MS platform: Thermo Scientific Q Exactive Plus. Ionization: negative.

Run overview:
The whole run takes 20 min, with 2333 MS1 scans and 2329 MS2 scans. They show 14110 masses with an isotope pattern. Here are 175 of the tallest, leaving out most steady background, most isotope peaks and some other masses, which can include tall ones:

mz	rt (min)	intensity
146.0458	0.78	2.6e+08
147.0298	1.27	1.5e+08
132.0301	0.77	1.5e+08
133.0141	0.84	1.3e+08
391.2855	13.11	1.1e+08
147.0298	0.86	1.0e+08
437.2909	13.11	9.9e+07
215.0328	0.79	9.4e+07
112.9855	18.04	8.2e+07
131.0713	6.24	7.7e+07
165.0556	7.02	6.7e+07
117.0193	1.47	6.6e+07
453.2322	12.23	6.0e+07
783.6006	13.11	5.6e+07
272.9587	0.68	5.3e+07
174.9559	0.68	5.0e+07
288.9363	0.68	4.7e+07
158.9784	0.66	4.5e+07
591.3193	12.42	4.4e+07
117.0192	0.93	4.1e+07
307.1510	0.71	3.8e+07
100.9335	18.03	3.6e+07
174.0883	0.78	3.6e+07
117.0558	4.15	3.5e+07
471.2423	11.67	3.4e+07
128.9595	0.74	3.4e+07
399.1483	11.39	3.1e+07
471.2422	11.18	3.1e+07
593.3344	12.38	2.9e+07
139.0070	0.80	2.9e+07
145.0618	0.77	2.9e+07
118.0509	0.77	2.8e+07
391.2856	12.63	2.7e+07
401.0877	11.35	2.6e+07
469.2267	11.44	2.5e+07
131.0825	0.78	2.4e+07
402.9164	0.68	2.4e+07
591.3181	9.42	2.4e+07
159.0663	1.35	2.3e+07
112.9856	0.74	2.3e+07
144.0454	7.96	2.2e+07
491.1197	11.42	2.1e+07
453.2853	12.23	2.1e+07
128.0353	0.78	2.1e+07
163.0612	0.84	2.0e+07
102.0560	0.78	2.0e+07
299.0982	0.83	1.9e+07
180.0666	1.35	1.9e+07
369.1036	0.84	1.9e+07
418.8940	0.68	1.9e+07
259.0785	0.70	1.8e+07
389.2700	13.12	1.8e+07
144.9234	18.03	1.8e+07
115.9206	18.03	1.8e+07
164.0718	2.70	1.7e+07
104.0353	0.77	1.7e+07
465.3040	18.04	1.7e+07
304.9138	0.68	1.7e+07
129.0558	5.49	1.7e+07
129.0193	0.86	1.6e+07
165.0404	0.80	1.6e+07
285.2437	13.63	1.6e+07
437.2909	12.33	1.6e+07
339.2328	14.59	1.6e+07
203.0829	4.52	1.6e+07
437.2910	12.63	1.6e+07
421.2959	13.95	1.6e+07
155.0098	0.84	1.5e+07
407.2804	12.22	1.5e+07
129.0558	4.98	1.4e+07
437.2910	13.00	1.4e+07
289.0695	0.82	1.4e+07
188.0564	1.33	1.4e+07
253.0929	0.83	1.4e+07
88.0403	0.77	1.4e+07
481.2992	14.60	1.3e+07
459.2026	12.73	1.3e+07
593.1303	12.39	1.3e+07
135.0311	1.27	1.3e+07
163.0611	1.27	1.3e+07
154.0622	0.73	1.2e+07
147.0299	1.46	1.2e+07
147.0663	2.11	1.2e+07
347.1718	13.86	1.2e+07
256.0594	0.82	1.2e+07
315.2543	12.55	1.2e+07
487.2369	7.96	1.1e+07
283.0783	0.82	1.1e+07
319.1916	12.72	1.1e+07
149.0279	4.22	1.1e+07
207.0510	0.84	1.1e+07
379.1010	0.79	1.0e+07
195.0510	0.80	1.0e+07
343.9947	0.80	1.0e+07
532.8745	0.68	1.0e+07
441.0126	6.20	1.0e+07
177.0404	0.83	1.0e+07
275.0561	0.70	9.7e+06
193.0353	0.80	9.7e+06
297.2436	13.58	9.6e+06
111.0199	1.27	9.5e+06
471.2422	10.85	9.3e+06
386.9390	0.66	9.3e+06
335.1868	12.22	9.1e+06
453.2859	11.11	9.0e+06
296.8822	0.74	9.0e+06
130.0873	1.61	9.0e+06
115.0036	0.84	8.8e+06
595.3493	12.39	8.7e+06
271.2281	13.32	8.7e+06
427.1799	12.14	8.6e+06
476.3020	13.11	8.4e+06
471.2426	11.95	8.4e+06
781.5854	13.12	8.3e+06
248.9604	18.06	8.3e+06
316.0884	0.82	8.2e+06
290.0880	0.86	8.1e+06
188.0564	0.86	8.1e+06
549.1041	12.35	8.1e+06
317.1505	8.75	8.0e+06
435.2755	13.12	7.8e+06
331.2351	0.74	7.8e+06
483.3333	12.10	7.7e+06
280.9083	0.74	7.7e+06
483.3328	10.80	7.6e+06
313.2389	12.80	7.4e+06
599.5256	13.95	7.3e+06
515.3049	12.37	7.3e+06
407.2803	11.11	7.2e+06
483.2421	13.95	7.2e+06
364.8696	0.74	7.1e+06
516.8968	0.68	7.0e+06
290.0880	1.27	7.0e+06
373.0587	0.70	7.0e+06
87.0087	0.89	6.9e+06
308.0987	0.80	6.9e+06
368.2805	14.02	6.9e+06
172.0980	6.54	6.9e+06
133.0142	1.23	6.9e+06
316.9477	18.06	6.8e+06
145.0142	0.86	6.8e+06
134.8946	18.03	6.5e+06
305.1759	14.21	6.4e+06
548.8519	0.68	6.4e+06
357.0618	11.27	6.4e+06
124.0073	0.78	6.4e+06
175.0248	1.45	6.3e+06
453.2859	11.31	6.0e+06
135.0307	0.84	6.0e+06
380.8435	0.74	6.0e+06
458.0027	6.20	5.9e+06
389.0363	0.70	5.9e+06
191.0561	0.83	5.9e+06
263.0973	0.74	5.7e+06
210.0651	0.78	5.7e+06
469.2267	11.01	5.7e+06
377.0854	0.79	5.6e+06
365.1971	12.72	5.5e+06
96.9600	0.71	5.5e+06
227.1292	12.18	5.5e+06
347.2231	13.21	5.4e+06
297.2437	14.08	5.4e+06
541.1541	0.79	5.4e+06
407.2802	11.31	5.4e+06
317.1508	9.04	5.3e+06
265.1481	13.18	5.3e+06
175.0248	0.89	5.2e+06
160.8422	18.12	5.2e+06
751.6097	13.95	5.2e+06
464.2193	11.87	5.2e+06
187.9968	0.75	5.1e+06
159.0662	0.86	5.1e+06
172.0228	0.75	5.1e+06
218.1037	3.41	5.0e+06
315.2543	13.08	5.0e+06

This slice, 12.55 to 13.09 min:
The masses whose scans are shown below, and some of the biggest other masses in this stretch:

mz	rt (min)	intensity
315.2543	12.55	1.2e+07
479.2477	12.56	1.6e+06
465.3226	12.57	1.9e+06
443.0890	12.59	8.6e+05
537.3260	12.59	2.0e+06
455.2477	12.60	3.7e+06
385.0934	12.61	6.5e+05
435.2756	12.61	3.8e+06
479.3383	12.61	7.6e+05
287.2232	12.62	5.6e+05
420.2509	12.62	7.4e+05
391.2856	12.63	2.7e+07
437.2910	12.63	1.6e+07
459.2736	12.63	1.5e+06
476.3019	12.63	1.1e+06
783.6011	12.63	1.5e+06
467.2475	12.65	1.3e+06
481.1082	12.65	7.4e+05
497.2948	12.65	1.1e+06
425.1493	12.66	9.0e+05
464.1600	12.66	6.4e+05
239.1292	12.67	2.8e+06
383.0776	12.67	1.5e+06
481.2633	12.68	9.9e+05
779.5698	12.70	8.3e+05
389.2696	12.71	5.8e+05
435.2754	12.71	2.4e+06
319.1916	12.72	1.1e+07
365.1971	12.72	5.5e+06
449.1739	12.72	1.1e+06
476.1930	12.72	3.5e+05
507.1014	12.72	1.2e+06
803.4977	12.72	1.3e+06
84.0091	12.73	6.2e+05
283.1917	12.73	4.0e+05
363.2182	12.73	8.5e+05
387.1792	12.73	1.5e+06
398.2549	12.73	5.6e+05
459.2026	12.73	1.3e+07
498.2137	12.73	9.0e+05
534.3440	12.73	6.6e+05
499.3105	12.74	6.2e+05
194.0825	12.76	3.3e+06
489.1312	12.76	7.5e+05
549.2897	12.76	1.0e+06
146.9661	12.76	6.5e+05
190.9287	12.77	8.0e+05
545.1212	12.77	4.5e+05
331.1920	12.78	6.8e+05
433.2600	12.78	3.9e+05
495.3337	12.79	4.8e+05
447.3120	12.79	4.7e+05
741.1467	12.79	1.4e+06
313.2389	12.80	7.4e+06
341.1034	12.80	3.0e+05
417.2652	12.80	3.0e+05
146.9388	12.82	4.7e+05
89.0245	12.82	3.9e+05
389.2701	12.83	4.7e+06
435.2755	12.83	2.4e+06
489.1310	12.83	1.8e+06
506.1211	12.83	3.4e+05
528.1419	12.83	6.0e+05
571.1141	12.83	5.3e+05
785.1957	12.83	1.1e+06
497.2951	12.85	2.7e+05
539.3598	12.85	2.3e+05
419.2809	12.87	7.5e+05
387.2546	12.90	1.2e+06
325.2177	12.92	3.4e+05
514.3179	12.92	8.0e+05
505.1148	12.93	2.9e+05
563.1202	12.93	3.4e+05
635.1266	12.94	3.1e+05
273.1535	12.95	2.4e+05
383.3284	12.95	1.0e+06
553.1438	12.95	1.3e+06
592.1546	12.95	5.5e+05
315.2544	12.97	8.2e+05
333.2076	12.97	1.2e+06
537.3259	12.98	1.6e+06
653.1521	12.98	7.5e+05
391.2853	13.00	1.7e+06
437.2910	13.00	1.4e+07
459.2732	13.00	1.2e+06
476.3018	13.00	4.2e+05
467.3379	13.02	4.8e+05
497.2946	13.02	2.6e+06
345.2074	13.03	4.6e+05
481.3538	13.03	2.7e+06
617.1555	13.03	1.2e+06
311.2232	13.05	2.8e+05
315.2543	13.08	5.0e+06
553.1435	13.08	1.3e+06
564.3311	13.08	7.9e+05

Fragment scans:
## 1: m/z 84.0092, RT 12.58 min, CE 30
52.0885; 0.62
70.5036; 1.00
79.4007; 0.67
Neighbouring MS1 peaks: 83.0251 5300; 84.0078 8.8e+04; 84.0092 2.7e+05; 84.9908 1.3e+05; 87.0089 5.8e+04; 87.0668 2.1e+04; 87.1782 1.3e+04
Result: Tentative composition C3H2NO2-. This scan alone may not settle the call. Some main peaks are unassigned, so the spectrum may be mixed.

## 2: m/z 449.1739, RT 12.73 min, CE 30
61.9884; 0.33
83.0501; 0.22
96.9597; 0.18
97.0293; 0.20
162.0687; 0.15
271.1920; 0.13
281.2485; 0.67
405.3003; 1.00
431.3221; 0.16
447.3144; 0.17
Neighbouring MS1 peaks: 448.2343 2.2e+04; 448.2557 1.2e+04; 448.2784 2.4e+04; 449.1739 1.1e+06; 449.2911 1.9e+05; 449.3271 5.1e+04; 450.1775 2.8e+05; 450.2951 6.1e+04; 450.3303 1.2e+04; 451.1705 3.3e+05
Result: No annotation.

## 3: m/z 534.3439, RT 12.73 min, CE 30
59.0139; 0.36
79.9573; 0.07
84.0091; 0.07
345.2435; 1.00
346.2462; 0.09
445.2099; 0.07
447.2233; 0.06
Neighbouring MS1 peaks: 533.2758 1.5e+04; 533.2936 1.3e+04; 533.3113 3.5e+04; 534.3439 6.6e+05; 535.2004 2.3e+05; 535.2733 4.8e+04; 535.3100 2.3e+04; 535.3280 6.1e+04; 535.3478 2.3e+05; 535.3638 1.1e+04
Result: Unknown.

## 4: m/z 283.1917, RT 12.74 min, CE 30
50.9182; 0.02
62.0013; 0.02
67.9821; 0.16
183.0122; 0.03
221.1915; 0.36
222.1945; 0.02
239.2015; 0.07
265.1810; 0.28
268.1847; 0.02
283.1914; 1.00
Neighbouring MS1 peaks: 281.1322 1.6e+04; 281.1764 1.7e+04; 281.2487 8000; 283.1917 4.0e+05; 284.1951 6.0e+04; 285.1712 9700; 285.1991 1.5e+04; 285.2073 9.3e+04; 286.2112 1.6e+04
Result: Ion C16H27O4-, likely [M-H]- of C16H28O4; structure open.
Annotated peaks:
  m/z 283.1914 C16H27O4- (precursor)
  m/z 265.1810 C16H25O3- (loss of H2O)
  m/z 239.2015 C15H27O2- (loss of CO2)
  m/z 221.1915 C15H25O- (loss of CH2O3)

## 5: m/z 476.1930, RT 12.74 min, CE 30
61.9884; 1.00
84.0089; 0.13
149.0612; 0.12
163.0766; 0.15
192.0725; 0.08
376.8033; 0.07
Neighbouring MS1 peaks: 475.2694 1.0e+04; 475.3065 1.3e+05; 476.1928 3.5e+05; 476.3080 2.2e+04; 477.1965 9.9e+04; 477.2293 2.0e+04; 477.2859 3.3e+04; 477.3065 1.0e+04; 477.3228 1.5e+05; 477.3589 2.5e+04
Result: Ranked ion formulas (unconfirmed): C24H30NO9- 0.89. Assuming C24H30NO9-: fragment formulas: 163.0766 C10H11O2-, 149.0612 C9H9O2-, 84.0089 C3H2NO2-.

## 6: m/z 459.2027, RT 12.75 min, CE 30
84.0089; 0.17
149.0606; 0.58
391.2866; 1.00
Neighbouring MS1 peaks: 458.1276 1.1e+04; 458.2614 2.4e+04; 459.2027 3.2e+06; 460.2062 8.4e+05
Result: Tentative composition C25H31O8-.

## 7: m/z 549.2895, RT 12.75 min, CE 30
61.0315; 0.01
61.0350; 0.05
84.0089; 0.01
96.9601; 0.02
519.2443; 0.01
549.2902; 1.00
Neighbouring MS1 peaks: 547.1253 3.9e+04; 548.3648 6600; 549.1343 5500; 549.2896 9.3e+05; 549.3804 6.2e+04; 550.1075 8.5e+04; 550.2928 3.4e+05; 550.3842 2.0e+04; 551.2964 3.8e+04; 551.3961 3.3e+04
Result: Tentative composition C30H45O7S-.

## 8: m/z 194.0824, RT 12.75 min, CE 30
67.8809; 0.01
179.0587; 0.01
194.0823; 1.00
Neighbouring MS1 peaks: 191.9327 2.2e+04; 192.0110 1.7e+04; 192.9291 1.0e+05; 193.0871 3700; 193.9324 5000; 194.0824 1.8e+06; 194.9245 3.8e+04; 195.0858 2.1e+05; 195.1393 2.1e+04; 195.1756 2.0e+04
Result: Tentative composition C10H12NO3-. This scan alone may not settle the call.

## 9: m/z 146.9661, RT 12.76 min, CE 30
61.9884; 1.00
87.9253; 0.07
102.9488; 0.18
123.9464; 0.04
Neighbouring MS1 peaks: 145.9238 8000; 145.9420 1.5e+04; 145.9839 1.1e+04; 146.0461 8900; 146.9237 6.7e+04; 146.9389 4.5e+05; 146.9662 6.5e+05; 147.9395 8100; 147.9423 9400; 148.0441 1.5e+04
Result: Reads as inorganic or metal-containing ion. This scan alone may not settle the call.

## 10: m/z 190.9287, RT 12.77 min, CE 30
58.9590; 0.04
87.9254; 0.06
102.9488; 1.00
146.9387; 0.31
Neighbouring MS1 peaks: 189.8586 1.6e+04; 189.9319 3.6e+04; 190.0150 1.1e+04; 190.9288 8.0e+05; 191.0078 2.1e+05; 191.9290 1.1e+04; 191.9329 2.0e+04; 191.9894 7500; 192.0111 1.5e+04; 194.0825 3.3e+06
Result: Reads as inorganic or metal-containing ion.

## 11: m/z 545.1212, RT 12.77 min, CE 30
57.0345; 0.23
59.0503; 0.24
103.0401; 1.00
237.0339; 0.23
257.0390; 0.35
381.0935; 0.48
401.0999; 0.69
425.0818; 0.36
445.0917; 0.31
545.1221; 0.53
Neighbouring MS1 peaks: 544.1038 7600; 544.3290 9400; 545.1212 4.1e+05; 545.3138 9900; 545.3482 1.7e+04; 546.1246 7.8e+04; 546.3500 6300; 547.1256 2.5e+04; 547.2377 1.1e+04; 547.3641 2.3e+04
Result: Unassigned.

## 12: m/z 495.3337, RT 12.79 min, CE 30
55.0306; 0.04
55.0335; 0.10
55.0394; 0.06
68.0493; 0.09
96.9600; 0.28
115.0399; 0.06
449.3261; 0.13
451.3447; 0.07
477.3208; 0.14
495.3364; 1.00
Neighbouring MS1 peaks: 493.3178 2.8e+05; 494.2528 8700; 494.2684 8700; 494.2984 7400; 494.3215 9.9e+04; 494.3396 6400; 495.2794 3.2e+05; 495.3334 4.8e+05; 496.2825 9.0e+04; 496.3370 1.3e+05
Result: Unassigned.

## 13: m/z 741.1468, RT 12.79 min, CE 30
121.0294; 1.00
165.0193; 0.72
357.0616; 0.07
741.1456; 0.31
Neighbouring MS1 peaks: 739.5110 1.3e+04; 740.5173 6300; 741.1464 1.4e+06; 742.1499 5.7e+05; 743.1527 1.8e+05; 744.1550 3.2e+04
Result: Tentatively O=C(O)c1ccc(C(=O)OCCOC(=O)c2ccc(C(=O)OCCOC(=O)c3ccc(C(=O)OCCOC(=O)c4ccc(C(=O)O)cc4)cc3)cc2)cc1 (C38H30O16, [M-H]-).
Candidates for C38H30O16 [M-H]-, with the chance of each:
  0.56 O=C(O)c1ccc(C(=O)OCCOC(=O)c2ccc(C(=O)OCCOC(=O)c3ccc(C(=O)OCCOC(=O)c4ccc(C(=O)O)cc4)cc3)cc2)cc1
  0.03 O=C(O)c1cccc(C(=O)OCCOC(=O)c2cccc(C(=O)OCCOC(=O)c3cccc(C(=O)OCCOC(=O)c4cccc(C(=O)O)c4)c3)c2)c1 (in silico)
  0.41 not listed
Annotated peaks:
  m/z 741.1456 C38H29O16- (precursor)
  m/z 357.0616 C18H13O8-
  m/z 165.0193 C8H5O4-
  m/z 121.0294 C7H5O2-

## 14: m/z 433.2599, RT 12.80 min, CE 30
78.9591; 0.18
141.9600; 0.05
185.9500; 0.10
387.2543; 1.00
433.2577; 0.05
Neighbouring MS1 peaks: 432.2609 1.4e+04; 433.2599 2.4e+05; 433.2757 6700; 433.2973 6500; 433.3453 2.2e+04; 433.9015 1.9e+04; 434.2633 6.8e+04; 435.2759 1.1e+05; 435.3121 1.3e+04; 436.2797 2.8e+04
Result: Tentative composition C25H37O6-. This scan alone may not settle the call.
Annotated peaks:
  m/z 433.2577 C25H37O6- (precursor)
  m/z 387.2543 C24H35O4- (loss of CH2O2)

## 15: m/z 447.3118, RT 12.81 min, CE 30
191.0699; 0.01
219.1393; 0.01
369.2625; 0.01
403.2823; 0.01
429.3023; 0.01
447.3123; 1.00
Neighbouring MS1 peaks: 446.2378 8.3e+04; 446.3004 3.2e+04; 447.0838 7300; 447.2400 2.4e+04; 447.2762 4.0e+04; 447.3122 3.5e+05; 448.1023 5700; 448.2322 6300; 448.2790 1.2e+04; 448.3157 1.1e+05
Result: Composition C27H43O5-; not identified further.

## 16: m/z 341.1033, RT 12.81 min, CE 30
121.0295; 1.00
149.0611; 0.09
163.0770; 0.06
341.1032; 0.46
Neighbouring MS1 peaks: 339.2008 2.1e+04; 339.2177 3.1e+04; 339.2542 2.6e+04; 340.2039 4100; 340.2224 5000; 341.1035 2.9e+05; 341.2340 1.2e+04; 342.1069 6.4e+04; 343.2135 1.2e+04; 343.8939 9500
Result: Ion C19H17O6-, likely [M-H]- of C19H18O6; structure open.
Annotated peaks:
  m/z 341.1032 C19H17O6- (precursor)
  m/z 163.0770 C10H11O2-
  m/z 149.0611 C9H9O2-
  m/z 121.0295 C7H5O2-

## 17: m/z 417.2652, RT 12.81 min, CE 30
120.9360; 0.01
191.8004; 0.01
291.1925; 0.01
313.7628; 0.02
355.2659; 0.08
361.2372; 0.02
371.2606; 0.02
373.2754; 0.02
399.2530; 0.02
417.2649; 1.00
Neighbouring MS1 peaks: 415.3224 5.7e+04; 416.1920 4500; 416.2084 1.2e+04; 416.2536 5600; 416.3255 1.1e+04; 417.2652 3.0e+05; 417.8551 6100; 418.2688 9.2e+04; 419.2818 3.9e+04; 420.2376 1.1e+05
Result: Tentative composition C25H37O5-. This scan alone may not settle the call.

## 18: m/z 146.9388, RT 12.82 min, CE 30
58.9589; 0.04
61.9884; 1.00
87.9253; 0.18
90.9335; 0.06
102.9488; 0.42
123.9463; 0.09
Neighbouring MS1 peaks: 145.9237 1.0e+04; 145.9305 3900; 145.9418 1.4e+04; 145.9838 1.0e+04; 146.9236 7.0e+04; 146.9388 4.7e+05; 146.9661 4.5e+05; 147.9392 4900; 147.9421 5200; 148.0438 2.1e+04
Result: Reads as inorganic or metal-containing ion. The spectrum may be mixed.

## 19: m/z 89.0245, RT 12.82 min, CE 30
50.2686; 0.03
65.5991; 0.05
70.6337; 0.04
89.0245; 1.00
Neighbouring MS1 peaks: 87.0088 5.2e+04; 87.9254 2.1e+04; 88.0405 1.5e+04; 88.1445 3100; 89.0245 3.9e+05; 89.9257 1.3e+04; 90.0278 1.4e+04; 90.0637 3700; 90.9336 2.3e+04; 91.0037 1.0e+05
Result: Composition C3H5O3-; not identified further. This scan alone may not settle the call.

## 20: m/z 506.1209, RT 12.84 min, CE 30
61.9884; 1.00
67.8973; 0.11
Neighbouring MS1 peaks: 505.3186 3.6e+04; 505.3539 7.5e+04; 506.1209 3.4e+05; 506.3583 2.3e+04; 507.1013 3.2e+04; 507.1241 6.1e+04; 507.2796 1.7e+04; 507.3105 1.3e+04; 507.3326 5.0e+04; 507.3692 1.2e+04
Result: Ranked ion formulas (unconfirmed): C25H20N3O9- 0.42.

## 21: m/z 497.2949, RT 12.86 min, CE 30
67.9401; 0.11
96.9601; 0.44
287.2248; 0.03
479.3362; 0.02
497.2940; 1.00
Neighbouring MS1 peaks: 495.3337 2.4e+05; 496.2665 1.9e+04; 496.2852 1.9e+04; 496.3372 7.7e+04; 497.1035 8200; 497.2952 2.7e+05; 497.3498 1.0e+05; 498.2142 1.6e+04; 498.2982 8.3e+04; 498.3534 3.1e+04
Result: Tentative composition C27H45O6S-. This scan alone may not settle the call.
Candidates for C27H46O6S [M-H]-, with the chance of each:
  0.05 CC(C)CCCC(CO)C1CCC2C3CC=C4C(O)C(OS(=O)(=O)O)CCC4(C)C3CCC12C
  0.04 CC(C)C(CCC(C)C1CCC2C3C(O)CC4CC(=O)CCC4(C)C3CCC12C)OS(=O)(=O)O (in silico)
  0.03 CC(C)CCCC(COS(=O)(=O)O)C1CCC2C3CC=C4C(O)C(O)CCC4(C)C3CCC12C
  0.88 not listed
Annotated peaks:
  m/z 497.2940 C27H45O6S- (precursor)
  m/z 96.9601 HO4S-

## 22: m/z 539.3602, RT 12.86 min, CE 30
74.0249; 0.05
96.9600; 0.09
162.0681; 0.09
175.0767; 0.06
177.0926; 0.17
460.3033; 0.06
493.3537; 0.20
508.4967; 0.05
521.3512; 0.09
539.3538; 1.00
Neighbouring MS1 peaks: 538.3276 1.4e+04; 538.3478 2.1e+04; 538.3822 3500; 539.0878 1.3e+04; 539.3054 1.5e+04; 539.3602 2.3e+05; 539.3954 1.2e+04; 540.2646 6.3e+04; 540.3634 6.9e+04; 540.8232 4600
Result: Losses from the precursor: CH2O2 to 493.3537.

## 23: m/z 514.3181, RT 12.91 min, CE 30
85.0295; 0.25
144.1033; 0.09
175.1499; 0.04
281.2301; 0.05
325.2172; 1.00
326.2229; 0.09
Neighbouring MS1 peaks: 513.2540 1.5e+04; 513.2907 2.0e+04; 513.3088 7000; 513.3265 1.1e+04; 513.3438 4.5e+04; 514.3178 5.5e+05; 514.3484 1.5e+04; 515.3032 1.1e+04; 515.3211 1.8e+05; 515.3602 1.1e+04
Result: Unknown.

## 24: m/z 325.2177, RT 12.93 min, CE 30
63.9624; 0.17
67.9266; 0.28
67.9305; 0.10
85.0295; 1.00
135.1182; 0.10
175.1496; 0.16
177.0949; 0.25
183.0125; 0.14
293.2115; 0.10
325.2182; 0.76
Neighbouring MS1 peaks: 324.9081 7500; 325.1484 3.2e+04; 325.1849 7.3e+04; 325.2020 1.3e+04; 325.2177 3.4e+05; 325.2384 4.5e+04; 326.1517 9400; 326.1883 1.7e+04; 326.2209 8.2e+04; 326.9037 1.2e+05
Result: Tentative composition C22H29O2-.
Annotated peaks:
  m/z 325.2182 C22H29O2- (precursor)
  m/z 175.1496 C13H19-
  m/z 135.1182 C10H15-
  m/z 85.0295 C4H5O2-

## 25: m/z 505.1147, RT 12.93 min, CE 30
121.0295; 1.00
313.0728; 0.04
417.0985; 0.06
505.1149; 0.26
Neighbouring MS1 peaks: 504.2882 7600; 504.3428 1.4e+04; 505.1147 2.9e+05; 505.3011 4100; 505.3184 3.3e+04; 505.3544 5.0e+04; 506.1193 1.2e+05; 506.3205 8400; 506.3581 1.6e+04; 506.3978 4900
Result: Tentative composition C27H21O10-.
Annotated peaks:
  m/z 505.1149 C27H21O10- (precursor)
  m/z 417.0985 C24H17O7- (loss of C3H4O3)
  m/z 121.0295 C7H5O2-

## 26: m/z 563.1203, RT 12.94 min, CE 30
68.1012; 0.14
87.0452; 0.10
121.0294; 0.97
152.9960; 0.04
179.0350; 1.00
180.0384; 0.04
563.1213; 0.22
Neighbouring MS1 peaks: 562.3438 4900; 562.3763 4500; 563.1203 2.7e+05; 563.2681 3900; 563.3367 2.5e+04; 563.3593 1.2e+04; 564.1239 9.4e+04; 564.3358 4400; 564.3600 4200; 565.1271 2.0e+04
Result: Ion C29H23O12-, likely [M-H]- of C29H24O12; structure open.
Annotated peaks:
  m/z 563.1213 C29H23O12- (precursor)
  m/z 179.0350 C9H7O4-
  m/z 121.0294 C7H5O2-
  m/z 87.0452 C4H7O2-

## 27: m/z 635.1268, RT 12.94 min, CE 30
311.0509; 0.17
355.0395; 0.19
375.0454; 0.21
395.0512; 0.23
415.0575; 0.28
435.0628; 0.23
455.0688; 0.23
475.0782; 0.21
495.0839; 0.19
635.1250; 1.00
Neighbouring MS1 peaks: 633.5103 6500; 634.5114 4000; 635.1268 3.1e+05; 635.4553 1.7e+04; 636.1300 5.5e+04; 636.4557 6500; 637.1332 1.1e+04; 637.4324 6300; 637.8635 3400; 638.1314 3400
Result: Ranked ion formulas (unconfirmed): C36H22F3N2O4S- 0.26.

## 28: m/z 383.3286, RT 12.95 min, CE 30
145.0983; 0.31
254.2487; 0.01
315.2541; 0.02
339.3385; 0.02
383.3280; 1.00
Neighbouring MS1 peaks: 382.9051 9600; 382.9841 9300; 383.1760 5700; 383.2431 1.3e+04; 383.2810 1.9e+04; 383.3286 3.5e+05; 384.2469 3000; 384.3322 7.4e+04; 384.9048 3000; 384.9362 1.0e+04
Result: [M-H]- of C22H44N2O3; a weak lead is 2-amino-6-(hexadecanoylamino)hexanoic acid, CCCCCCCCCCCCCCCC(=O)NCCCCC(N)C(=O)O or something close to it.
Annotated peaks:
  m/z 383.3280 C22H43N2O3- (precursor)
  m/z 339.3385 C21H43N2O- (loss of CO2)
  m/z 254.2487 C16H32NO-
  m/z 145.0983 C6H13N2O2-

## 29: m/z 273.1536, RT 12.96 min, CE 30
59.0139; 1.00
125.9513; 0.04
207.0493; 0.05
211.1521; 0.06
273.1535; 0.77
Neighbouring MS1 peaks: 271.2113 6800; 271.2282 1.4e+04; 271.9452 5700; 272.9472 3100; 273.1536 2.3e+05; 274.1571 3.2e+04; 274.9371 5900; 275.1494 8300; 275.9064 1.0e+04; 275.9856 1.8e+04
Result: Ranked ion formulas (unconfirmed): C14H25O3S- 0.51. The first would be C14H26O3S as [M-H]-. Assuming C14H25O3S-: assigned product ions: 211.1521 C13H23S-, 59.0139 C2H3O2-.

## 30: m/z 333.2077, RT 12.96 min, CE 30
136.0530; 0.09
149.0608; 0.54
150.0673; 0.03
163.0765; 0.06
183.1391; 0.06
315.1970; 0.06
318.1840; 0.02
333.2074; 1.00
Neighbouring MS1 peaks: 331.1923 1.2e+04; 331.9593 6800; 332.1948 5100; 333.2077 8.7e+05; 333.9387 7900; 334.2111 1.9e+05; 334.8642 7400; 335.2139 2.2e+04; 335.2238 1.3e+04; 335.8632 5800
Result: Tentatively 7'-Carboxy-gamma-chromanol, Cc1c(O)cc2c(c1C)OC(C)(CCCC(C)CCC(=O)O)CC2 (C20H30O4, [M-H]-). Likely class: Benzopyrans.
Candidates for C20H30O4 [M-H]-, with the chance of each:
  0.56 7'-Carboxy-gamma-chromanol, Cc1c(O)cc2c(c1C)OC(C)(CCCC(C)CCC(=O)O)CC2
  0.44 not listed
Annotated peaks:
  m/z 333.2074 C20H29O4- (precursor)
  m/z 315.1970 C20H27O3- (loss of H2O)
  m/z 183.1391 C11H19O2-
  m/z 163.0765 C10H11O2-
  m/z 149.0608 C9H9O2-
  m/z 136.0530 C8H8O2-•

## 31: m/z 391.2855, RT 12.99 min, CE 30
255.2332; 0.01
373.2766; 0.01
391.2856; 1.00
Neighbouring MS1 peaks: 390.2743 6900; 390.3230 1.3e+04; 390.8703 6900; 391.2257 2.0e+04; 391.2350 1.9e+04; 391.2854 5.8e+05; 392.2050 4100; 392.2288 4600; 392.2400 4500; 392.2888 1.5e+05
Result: Composition C24H39O4-; not identified further. This scan alone may not settle the call.

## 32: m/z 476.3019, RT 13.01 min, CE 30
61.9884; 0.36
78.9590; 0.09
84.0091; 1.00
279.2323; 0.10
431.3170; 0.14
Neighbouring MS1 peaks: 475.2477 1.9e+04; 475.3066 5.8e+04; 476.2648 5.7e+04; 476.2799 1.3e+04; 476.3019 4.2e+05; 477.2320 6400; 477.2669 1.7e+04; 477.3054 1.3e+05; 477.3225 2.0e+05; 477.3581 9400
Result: Ranked ion formulas (unconfirmed): C27H42NO6- 0.87. Assuming C27H42NO6-: assigned product ions: 279.2323 C18H31O2-, 84.0091 C3H2NO2-.

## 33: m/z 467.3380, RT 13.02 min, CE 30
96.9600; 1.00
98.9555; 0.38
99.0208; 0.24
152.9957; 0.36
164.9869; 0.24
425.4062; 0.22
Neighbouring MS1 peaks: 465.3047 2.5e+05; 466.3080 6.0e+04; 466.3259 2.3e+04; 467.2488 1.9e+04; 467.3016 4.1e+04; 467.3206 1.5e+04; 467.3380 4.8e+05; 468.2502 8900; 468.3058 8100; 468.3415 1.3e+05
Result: Tentative composition C27H47O6-. This ion alone may not settle the call.

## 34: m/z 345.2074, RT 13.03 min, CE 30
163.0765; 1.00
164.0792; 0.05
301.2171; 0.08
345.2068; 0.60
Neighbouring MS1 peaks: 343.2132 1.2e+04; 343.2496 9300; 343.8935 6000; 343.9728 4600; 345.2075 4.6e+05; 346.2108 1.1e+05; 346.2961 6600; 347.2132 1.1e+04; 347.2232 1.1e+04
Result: Tentatively 7'-carboxy-alpha-tocotrienol, CC(=CCCC1(C)CCc2c(C)c(O)c(C)c(C)c2O1)CCC(=O)O (C21H30O4, [M-H]-). Likely class: Benzopyrans.
Candidates for C21H30O4 [M-H]-, with the chance of each:
  0.53 7'-carboxy-alpha-tocotrienol, CC(=CCCC1(C)CCc2c(C)c(O)c(C)c(C)c2O1)CCC(=O)O
  0.05 CCOC(=O)C(C)=CCCC1(C)CCc2c(C)c(O)c(C)c(C)c2O1
  0.05 CC(=O)Oc1c(C)c(C)c2c(c1C)CCC(C)(CCCC1(C)CO1)O2
  0.37 not listed
Annotated peaks:
  m/z 345.2068 C21H29O4- (precursor)
  m/z 301.2171 C20H29O2- (loss of CO2)
  m/z 163.0765 C10H11O2-

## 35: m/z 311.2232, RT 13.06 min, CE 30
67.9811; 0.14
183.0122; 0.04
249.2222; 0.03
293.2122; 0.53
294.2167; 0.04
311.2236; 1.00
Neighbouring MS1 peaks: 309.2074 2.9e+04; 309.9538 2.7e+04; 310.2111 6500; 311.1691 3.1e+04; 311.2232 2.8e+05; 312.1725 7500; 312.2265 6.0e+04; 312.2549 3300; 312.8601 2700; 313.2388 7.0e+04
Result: Ion C18H31O4-, likely [M-H]- of C18H32O4; structure open.
Annotated peaks:
  m/z 311.2236 C18H31O4- (precursor)
  m/z 293.2122 C18H29O3- (loss of H2O)
  m/z 249.2222 C17H29O- (loss of CH2O3)

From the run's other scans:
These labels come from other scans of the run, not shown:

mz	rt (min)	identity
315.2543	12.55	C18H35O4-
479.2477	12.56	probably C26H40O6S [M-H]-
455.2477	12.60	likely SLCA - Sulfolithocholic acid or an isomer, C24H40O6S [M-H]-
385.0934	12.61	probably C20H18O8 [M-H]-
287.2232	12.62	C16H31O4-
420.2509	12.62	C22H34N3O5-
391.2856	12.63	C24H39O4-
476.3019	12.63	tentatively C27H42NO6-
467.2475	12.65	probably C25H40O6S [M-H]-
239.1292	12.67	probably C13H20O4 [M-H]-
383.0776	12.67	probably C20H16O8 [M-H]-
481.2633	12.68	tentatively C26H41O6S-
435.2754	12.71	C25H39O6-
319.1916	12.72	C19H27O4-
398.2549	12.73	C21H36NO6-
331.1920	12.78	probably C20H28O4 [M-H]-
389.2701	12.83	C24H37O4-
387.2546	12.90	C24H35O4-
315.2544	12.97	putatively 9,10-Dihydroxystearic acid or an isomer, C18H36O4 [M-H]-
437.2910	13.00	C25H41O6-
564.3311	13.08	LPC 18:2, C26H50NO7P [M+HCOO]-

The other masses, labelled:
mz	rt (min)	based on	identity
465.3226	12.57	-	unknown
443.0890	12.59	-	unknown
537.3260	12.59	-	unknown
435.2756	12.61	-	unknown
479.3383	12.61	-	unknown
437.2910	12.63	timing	probably [M+HCOO]- of the molecule that gives 391.2856 (C24H40O4)
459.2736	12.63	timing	probably [M-H+HCOONa]- of the molecule that gives 391.2856 (C24H40O4)
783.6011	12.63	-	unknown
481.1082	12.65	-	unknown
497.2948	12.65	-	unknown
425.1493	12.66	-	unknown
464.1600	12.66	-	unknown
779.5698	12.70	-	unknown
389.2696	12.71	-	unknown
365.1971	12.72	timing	probably [M+HCOO]- of the molecule that gives 319.1916 (C19H28O4)
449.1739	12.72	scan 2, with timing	probably [M+Cl]- of the molecule that gives 459.2026 (tentatively C24H30O6)
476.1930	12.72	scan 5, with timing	probably [M+NO3]- of the molecule that gives 459.2026 (tentatively C24H30O6)
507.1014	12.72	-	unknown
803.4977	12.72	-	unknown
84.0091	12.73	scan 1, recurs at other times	tentatively C3H2NO2- (the spectrum may be mixed) (perhaps background, or a peak's tail)
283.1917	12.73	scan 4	probably C16H28O4 [M-H]-
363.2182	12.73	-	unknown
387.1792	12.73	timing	probably [M-H+HCOONa]- of the molecule that gives 319.1916 (C19H28O4)
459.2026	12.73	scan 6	tentatively C25H31O8-, which with 449.1739 and 476.1930 fits [M+HCOO]- of C24H30O6
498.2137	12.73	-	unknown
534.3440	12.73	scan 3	unknown
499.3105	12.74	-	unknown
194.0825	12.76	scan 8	tentatively C10H12NO3-
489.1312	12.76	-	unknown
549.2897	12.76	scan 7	tentatively C30H45O7S-
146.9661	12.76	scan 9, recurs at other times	probably an inorganic or metal-containing ion (perhaps background, or a peak's tail)
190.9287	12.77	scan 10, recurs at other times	probably an inorganic or metal-containing ion (perhaps background, or a peak's tail)
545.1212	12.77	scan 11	unknown
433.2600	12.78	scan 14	tentatively C25H37O6-
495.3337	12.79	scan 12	unknown
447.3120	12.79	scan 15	probably C27H43O5-
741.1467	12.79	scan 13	tentatively O=C(O)c1ccc(C(=O)OCCOC(=O)c2ccc(C(=O)OCCOC(=O)c3ccc(C(=O)OCCOC(=O)c4ccc(C(=O)O)cc4)cc3)cc2)cc1, C38H30O16 [M-H]-, usually a lab contaminant
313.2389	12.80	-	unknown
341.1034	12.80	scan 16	probably C19H18O6 [M-H]-
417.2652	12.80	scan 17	tentatively C25H37O5-
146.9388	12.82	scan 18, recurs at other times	probably an inorganic or metal-containing ion (perhaps background, or a peak's tail)
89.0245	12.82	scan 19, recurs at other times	probably C3H5O3- (perhaps background, or a peak's tail)
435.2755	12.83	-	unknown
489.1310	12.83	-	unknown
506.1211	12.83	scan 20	unknown
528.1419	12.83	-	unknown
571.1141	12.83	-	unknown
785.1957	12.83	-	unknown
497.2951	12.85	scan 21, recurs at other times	tentatively C27H45O6S- (perhaps background, or a peak's tail)
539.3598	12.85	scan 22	unknown
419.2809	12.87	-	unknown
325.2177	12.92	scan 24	tentatively C22H29O2-
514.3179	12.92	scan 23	unknown
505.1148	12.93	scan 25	tentatively C27H21O10-
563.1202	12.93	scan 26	probably C29H24O12 [M-H]-
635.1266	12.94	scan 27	unknown
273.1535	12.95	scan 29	unknown
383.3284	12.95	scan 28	tentatively 2-amino-6-(hexadecanoylamino)hexanoic acid or an isomer, C22H44N2O3 [M-H]-
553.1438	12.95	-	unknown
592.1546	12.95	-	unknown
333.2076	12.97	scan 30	tentatively 7'-Carboxy-gamma-chromanol, C20H30O4 [M-H]-
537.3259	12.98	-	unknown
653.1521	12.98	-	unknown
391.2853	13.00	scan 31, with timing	probably [M-H]- of the molecule that gives 437.2910 (C24H40O4)
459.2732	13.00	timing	probably [M-H+HCOONa]- of the molecule that gives 437.2910 (C24H40O4)
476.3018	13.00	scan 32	unknown
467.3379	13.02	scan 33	tentatively C27H47O6-
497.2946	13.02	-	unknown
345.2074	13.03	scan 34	tentatively 7'-carboxy-alpha-tocotrienol, C21H30O4 [M-H]-
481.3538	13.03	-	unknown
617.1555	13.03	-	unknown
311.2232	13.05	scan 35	probably C18H32O4 [M-H]-
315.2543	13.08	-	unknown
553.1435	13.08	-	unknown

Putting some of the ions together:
- At 12.63 min, 3 masses probably come from one molecule, C24H40O4: 391.2856 [M-H]-, 437.2910 [M+HCOO]- and 459.2736 [M-H+HCOONa]-.
- At 12.72 min, 3 masses probably come from one molecule, C19H28O4: 319.1916 [M-H]-, 365.1971 [M+HCOO]- and 387.1792 [M-H+HCOONa]-.
- At 12.73 min, 3 masses probably come from one molecule, C24H30O6: 459.2026 [M+HCOO]-, 449.1739 [M+Cl]- and 476.1930 [M+NO3]-.
- At 13.00 min, 3 masses probably come from one molecule, C24H40O4: 437.2910 [M+HCOO]-, 391.2853 [M-H]- and 459.2732 [M-H+HCOONa]-.